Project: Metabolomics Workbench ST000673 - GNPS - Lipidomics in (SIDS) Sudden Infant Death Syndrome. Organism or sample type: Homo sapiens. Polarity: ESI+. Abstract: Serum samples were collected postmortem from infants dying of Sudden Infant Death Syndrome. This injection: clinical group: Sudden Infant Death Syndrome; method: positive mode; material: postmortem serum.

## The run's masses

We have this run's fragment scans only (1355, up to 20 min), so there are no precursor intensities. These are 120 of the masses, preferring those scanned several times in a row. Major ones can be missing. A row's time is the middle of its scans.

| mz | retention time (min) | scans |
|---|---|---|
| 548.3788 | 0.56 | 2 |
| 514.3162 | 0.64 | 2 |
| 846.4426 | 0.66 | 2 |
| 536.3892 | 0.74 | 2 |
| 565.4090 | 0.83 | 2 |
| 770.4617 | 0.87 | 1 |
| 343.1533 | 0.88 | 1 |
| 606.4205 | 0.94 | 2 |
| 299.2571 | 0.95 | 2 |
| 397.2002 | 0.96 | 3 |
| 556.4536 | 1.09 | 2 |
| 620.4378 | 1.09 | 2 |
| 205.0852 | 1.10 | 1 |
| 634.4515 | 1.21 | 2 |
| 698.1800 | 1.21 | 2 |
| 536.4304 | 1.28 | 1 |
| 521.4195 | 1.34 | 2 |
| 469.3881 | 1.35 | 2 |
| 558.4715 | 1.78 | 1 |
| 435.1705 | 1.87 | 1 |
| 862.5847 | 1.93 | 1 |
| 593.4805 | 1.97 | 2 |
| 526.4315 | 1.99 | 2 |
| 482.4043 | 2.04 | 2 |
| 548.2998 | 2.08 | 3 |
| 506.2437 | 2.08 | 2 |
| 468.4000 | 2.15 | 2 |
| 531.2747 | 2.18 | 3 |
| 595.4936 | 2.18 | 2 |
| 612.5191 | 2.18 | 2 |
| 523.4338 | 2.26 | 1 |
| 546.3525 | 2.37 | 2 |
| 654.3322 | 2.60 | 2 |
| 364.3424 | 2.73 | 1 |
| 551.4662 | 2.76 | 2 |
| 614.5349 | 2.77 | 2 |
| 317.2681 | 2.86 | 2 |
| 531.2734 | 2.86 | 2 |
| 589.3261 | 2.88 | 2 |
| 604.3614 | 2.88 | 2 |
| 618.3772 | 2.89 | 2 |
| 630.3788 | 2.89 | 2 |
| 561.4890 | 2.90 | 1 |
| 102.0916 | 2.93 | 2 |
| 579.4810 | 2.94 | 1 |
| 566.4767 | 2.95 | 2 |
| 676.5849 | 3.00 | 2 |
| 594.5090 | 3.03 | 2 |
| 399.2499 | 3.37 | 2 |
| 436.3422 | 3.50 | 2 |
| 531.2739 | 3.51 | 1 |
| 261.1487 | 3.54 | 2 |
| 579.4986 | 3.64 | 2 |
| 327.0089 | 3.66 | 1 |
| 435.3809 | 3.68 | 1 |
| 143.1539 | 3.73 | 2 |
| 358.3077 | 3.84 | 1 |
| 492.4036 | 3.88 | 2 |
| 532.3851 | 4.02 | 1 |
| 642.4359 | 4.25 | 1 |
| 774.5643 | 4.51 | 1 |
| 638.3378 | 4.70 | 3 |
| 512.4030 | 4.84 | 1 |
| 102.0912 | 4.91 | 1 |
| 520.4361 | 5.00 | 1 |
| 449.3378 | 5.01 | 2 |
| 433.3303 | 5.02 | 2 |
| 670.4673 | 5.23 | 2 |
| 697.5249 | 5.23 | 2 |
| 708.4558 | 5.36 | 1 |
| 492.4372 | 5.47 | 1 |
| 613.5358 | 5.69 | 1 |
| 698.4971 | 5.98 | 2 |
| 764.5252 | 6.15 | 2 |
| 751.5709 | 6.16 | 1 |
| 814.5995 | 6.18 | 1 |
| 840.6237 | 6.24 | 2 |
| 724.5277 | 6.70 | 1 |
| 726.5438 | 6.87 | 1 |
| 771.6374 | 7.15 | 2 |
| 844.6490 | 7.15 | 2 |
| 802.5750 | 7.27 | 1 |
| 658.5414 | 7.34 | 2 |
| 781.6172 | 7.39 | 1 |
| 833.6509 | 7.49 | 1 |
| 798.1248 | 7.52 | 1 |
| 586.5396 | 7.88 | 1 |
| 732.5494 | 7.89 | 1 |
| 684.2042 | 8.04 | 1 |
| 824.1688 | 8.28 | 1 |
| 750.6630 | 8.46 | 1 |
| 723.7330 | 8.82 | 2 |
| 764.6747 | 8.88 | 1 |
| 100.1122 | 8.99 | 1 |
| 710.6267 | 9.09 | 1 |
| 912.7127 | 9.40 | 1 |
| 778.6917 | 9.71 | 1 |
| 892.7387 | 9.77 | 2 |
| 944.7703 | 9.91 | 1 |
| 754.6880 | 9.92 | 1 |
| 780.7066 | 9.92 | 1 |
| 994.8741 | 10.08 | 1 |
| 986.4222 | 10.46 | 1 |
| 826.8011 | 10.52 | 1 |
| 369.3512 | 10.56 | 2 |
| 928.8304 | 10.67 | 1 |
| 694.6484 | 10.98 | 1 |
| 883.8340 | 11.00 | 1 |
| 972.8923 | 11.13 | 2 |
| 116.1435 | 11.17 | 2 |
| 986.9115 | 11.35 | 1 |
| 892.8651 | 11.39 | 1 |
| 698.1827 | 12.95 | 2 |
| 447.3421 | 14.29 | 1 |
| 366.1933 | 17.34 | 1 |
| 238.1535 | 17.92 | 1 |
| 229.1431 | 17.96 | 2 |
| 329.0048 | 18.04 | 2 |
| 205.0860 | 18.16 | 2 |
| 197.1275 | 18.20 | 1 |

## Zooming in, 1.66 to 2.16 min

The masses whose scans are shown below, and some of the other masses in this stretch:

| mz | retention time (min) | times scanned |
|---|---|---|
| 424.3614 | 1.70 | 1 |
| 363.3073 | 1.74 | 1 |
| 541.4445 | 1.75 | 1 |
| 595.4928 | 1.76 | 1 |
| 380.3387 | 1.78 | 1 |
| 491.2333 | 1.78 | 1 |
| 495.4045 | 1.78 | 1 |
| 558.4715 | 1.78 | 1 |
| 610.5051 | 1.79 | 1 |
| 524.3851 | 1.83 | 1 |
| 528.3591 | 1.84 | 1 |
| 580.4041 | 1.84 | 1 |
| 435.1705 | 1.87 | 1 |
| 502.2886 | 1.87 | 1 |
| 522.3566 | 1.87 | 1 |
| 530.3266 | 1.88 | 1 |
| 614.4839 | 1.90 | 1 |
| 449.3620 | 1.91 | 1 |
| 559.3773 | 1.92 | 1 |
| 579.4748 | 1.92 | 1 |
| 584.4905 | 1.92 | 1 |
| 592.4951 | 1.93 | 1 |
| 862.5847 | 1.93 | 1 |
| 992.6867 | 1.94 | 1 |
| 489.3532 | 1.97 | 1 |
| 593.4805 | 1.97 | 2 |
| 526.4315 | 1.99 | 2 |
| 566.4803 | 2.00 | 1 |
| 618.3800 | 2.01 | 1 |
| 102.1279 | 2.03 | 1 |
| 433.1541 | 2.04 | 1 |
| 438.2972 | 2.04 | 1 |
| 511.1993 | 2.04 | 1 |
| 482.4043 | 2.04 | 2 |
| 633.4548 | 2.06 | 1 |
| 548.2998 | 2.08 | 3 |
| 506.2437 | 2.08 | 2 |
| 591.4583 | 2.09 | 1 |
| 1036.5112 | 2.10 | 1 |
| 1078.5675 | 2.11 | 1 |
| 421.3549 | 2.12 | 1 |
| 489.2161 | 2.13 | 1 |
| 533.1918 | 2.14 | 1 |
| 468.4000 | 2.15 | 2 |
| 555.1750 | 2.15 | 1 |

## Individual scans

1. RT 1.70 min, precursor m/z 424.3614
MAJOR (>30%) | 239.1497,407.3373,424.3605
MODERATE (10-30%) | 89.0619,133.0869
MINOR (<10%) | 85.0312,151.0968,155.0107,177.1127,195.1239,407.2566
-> Losses from the precursor: NH3 to 407.3373. Fragments with one fitting formula: 133.0869 C6H13O3+. No formula scored well. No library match.

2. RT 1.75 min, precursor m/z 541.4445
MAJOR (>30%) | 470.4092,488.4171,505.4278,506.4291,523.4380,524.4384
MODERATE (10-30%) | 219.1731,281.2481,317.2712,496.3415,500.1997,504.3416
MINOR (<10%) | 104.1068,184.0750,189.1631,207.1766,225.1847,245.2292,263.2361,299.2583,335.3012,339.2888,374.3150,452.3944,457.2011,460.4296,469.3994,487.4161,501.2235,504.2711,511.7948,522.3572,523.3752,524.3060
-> Tentative composition C32H61O6+. This ion alone may not settle the call.

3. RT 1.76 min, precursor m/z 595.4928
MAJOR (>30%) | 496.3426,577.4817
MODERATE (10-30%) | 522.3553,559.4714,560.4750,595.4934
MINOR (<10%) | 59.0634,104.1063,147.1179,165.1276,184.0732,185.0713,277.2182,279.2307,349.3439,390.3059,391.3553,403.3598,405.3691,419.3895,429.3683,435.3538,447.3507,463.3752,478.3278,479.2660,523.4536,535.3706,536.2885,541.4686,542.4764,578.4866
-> Tentative composition C36H67O6+.
Assigned peaks: 559.4714 C36H63O4+ (2 H2O lost); 577.4817 C36H65O5+ (H2O lost); 595.4934 precursor

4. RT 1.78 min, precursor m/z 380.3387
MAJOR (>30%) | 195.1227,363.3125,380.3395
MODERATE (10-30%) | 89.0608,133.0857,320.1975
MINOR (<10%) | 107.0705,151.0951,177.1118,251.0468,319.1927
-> [M+NH4]+ of C20H42O5; probably 3,6,9,12-Tetraoxatetracosan-1-ol, CCCCCCCCCCCCOCCOCCOCCOCCO or a near isomer. Estimated probability 0.79. Likely class: Organooxygen compounds.
Assigned peaks: 195.1227 C8H19O5+; 363.3125 C20H43O5+ (NH3 lost); 380.3395 precursor

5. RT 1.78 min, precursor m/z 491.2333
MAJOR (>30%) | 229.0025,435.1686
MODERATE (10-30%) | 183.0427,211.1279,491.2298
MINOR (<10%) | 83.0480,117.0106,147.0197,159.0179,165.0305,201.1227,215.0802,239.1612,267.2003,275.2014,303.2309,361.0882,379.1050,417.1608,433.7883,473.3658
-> Tentative composition C23H41O7P2+. Estimated probability 0.59.
Assigned peaks: 165.0305 C5H10O4P+; 229.0025 C5H11O6P2+; 435.1686 C19H33O7P2+ (C4H8 lost); 491.2298 precursor

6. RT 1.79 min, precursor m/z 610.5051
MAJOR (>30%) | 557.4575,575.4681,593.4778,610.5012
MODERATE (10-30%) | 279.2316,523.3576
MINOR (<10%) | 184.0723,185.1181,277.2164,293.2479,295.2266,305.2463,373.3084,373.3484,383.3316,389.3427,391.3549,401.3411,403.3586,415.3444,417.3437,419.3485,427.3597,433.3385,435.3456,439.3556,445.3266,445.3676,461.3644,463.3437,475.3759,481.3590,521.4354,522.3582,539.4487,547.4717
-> Ion C36H68NO6+, likely [M+NH4]+ of C36H64O6; structure open. Estimated probability 0.97.
Assigned peaks: 277.2164 C18H29O2+; 279.2316 C18H31O2+; 389.3427 C26H45O2+; 403.3586 C27H47O2+; 435.3456 C27H47O4+; 521.4354 C36H57O2+; 539.4487 C36H59O3+; 557.4575 C36H61O4+ (2 H2O + NH3 lost); 575.4681 C36H63O5+ (H2O + NH3 lost); 593.4778 C36H65O6+ (NH3 lost); 610.5012 precursor

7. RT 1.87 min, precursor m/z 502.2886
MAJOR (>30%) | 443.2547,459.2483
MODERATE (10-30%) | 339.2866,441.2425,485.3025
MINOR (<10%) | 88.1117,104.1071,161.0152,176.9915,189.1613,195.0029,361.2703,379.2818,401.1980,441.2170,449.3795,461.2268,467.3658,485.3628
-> Probably LPE 18:1, C23H46NO7P, as [M+Na]+. Estimated probability 0.77.
Assigned peaks: 104.1071 C5H14NO+; 339.2866 C19H40NaO3+; 379.2818 C21H40NaO4+; 459.2483 C21H41NaO7P+ (C2H5N lost)

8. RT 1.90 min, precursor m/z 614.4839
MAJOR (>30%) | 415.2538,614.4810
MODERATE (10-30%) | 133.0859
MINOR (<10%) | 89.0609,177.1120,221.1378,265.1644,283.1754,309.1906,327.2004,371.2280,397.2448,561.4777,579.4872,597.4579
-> Ion C31H68NO10+, likely [M+NH4]+ of C31H64O10; structure open. Estimated probability 0.85.
Structure candidates for C31H64O10 [M+NH4]+, most likely first: CCCCCCCCCCCCCOCCOCCOCCOCCOCCOCCOCCOCCOCCO 0.05; CCCCCCCC(CCCCC)OCCOCCOCCOCCOCCOCCOCCOCCOCCO 0.05; CCCCCCCCCCCC(C)OCCOCCOCCOCCOCCOCCOCCOCCOCCO (in silico) 0.03; none of these 0.87
Assigned peaks: 133.0859 C6H13O3+; 177.1120 C8H17O4+; 221.1378 C10H21O5+; 327.2004 C14H31O8+; 371.2280 C16H35O9+; 415.2538 C18H39O10+; 597.4579 C31H65O10+ (NH3 lost); 614.4810 precursor

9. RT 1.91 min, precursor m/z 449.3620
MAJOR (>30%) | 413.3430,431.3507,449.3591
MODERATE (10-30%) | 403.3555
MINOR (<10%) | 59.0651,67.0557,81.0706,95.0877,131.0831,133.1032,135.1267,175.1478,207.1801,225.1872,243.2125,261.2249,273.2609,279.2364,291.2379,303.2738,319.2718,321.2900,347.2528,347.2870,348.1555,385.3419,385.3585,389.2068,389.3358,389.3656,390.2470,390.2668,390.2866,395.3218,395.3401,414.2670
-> Losses from the precursor: H2O to 431.3507, 2 H2O to 413.3430, CH2O2 to 403.3555. Formula candidates: C28H49O4+, score 0.94. If right, neutral C28H48O4, [M+H]+. Under C28H49O4+: peaks explained: 431.3507 C28H47O3+, 413.3430 C28H45O2+, 403.3555 C27H47O2+, 243.2125 C18H27+. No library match.

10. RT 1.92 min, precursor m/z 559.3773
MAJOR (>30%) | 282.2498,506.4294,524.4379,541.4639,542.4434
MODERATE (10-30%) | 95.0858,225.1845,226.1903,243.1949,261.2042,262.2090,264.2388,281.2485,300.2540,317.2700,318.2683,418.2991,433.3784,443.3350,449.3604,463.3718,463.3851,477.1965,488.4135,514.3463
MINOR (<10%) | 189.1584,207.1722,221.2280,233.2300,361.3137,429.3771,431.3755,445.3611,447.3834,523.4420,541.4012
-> Fragments with one fitting formula: 95.0858 C7H11+. No formula scored well. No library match.

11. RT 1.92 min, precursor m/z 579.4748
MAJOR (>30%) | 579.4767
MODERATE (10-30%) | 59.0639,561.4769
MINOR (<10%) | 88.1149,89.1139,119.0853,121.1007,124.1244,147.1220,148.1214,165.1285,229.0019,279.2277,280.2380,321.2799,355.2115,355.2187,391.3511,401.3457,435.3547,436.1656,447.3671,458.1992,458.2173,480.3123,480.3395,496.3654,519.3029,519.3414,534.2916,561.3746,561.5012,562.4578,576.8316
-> Fragments with one fitting formula: 165.1285 C11H17O+, 121.1007 C9H13+, 119.0853 C9H11+. No formula scored well. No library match.

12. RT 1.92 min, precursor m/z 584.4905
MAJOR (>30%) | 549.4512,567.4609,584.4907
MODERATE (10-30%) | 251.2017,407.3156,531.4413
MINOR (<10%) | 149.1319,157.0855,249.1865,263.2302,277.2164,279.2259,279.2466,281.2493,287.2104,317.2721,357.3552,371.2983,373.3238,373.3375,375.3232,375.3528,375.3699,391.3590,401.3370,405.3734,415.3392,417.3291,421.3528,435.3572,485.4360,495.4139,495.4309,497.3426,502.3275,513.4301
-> Ion C34H66NO6+, likely [M+NH4]+ of C34H62O6; structure open. Estimated probability 0.88.
Structure candidates for C34H62O6 [M+NH4]+, most likely first: murisolinone, CCCCCCCCCCCC(O)C1CCC(C(O)CCCCCCCCCCC2CC(CC(C)=O)C(=O)O2)O1 0.43; none of these 0.57
Assigned peaks: 157.0855 C8H13O3+; 251.2017 C16H27O2+; 391.3590 C26H47O2+; 405.3734 C27H49O2+; 485.4360 C33H57O2+; 513.4301 C34H57O3+; 531.4413 C34H59O4+ (2 H2O + NH3 lost); 549.4512 C34H61O5+ (H2O + NH3 lost); 567.4609 C34H63O6+ (NH3 lost); 584.4907 precursor

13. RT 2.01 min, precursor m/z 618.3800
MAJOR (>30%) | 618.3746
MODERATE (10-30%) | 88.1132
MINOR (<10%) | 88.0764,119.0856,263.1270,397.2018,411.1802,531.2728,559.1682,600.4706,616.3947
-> Fragments with one fitting formula: 119.0856 C9H11+, 88.1132 C5H14N+, 88.0764 C4H10NO+. Formula candidates: C38H52NO6+, score 0.13. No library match.

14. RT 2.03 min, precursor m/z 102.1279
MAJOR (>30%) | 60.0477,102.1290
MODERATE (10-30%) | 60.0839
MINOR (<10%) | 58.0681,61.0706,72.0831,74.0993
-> Tentative composition C6H16N+.

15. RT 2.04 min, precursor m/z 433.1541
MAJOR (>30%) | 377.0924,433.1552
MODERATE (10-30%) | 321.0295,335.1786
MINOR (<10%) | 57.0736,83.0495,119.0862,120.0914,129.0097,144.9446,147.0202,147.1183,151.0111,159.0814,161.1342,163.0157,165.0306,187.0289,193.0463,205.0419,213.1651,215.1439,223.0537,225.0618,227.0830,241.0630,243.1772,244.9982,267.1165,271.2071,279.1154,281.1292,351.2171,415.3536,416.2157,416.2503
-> Losses from the precursor: C4H8 to 377.0924, H3PO4 to 335.1786. No formula scored well. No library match.

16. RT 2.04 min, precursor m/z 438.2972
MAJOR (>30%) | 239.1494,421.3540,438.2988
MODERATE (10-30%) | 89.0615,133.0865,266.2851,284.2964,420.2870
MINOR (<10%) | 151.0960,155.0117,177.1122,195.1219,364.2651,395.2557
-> Tentative composition C21H45NO6P+.

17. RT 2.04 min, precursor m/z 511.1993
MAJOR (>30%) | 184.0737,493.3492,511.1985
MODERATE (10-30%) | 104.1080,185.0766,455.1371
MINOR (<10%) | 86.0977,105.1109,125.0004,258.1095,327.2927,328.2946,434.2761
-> Losses from the precursor: C4H8 to 455.1371. Fragments with one fitting formula: 104.1080 C5H14NO+. No formula scored well. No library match.

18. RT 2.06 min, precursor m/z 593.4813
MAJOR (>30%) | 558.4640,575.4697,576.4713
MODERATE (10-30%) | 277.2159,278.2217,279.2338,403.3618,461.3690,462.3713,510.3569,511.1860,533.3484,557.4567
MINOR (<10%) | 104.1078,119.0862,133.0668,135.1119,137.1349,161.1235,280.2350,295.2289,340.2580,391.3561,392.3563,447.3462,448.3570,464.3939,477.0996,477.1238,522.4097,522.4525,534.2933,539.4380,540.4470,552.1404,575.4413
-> The ion is C36H65O6+. Estimated probability 0.94.
Assigned peaks: 277.2159 C18H29O2+; 279.2338 C18H31O2+; 295.2289 C18H31O3+; 391.3561 C26H47O2+; 462.3713 C29H50O4+•; 557.4567 C36H61O4+ (2 H2O lost); 558.4640 C36H62O4+•; 575.4697 C36H63O5+ (H2O lost)

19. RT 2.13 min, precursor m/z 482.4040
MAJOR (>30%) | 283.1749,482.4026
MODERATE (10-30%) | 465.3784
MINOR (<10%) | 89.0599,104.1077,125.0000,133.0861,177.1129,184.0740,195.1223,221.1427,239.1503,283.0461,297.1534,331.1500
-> Losses from the precursor: NH3 to 465.3784. Fragments with one fitting formula: 104.1077 C5H14NO+, 89.0599 C4H9O2+. No formula scored well. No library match.

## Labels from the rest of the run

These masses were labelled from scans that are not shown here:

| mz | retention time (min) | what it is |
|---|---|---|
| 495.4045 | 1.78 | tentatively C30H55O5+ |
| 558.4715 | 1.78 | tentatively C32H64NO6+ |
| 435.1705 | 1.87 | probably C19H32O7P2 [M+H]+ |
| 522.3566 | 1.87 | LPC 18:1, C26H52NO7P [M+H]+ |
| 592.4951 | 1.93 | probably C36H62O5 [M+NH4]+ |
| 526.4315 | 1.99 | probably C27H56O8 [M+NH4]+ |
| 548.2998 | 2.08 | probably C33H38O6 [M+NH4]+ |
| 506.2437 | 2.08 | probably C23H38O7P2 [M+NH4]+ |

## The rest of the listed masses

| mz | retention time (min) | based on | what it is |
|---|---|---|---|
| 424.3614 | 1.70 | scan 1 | unknown |
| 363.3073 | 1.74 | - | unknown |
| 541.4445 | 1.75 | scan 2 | tentatively C32H61O6+ |
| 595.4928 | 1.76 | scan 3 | tentatively C36H67O6+ |
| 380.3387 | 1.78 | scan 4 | likely 3,6,9,12-Tetraoxatetracosan-1-ol or an isomer, C20H42O5 [M+NH4]+, usually a lab contaminant |
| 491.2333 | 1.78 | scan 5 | tentatively C23H41O7P2+ |
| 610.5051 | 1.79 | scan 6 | probably C36H64O6 [M+NH4]+ |
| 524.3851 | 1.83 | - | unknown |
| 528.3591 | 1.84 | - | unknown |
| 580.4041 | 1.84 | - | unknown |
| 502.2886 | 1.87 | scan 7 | likely LPE 18:1, C23H46NO7P [M+Na]+ |
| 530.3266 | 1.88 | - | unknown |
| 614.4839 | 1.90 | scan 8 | probably C31H64O10 [M+NH4]+ |
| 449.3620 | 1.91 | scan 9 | unknown |
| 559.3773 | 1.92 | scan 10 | unknown |
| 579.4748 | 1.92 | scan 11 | unknown |
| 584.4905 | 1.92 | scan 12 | probably C34H62O6 [M+NH4]+ |
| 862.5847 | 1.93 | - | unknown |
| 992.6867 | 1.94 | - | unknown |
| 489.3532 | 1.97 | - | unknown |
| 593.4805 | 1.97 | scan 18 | C36H65O6+ |
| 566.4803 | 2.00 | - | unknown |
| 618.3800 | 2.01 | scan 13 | unknown |
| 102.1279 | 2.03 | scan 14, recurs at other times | tentatively C6H16N+ (perhaps background, or a peak's tail) |
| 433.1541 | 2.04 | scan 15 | unknown |
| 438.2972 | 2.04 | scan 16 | tentatively C21H45NO6P+ |
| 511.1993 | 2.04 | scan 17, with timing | probably [M+Na]+ of the molecule that gives 506.2437 (C23H38O7P2) |
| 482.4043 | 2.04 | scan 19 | unknown |
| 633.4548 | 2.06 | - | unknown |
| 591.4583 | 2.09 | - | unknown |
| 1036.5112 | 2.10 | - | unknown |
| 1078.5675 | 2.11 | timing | probably [2M+NH4]+ of the molecule that gives 548.2998 (C33H38O6) |
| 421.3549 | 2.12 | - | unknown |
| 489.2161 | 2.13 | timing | probably [M+H]+ of the molecule that gives 506.2437 (C23H38O7P2) |
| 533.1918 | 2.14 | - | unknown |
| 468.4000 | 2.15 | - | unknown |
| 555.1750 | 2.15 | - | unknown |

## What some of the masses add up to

- At 2.08 min, 2 masses probably come from one molecule, C33H38O6: 548.2998 [M+NH4]+ and 1078.5675 [2M+NH4]+.
- At 2.08 min, 3 masses probably come from one molecule, C23H38O7P2: 506.2437 [M+NH4]+, 489.2161 [M+H]+ and 511.1993 [M+Na]+.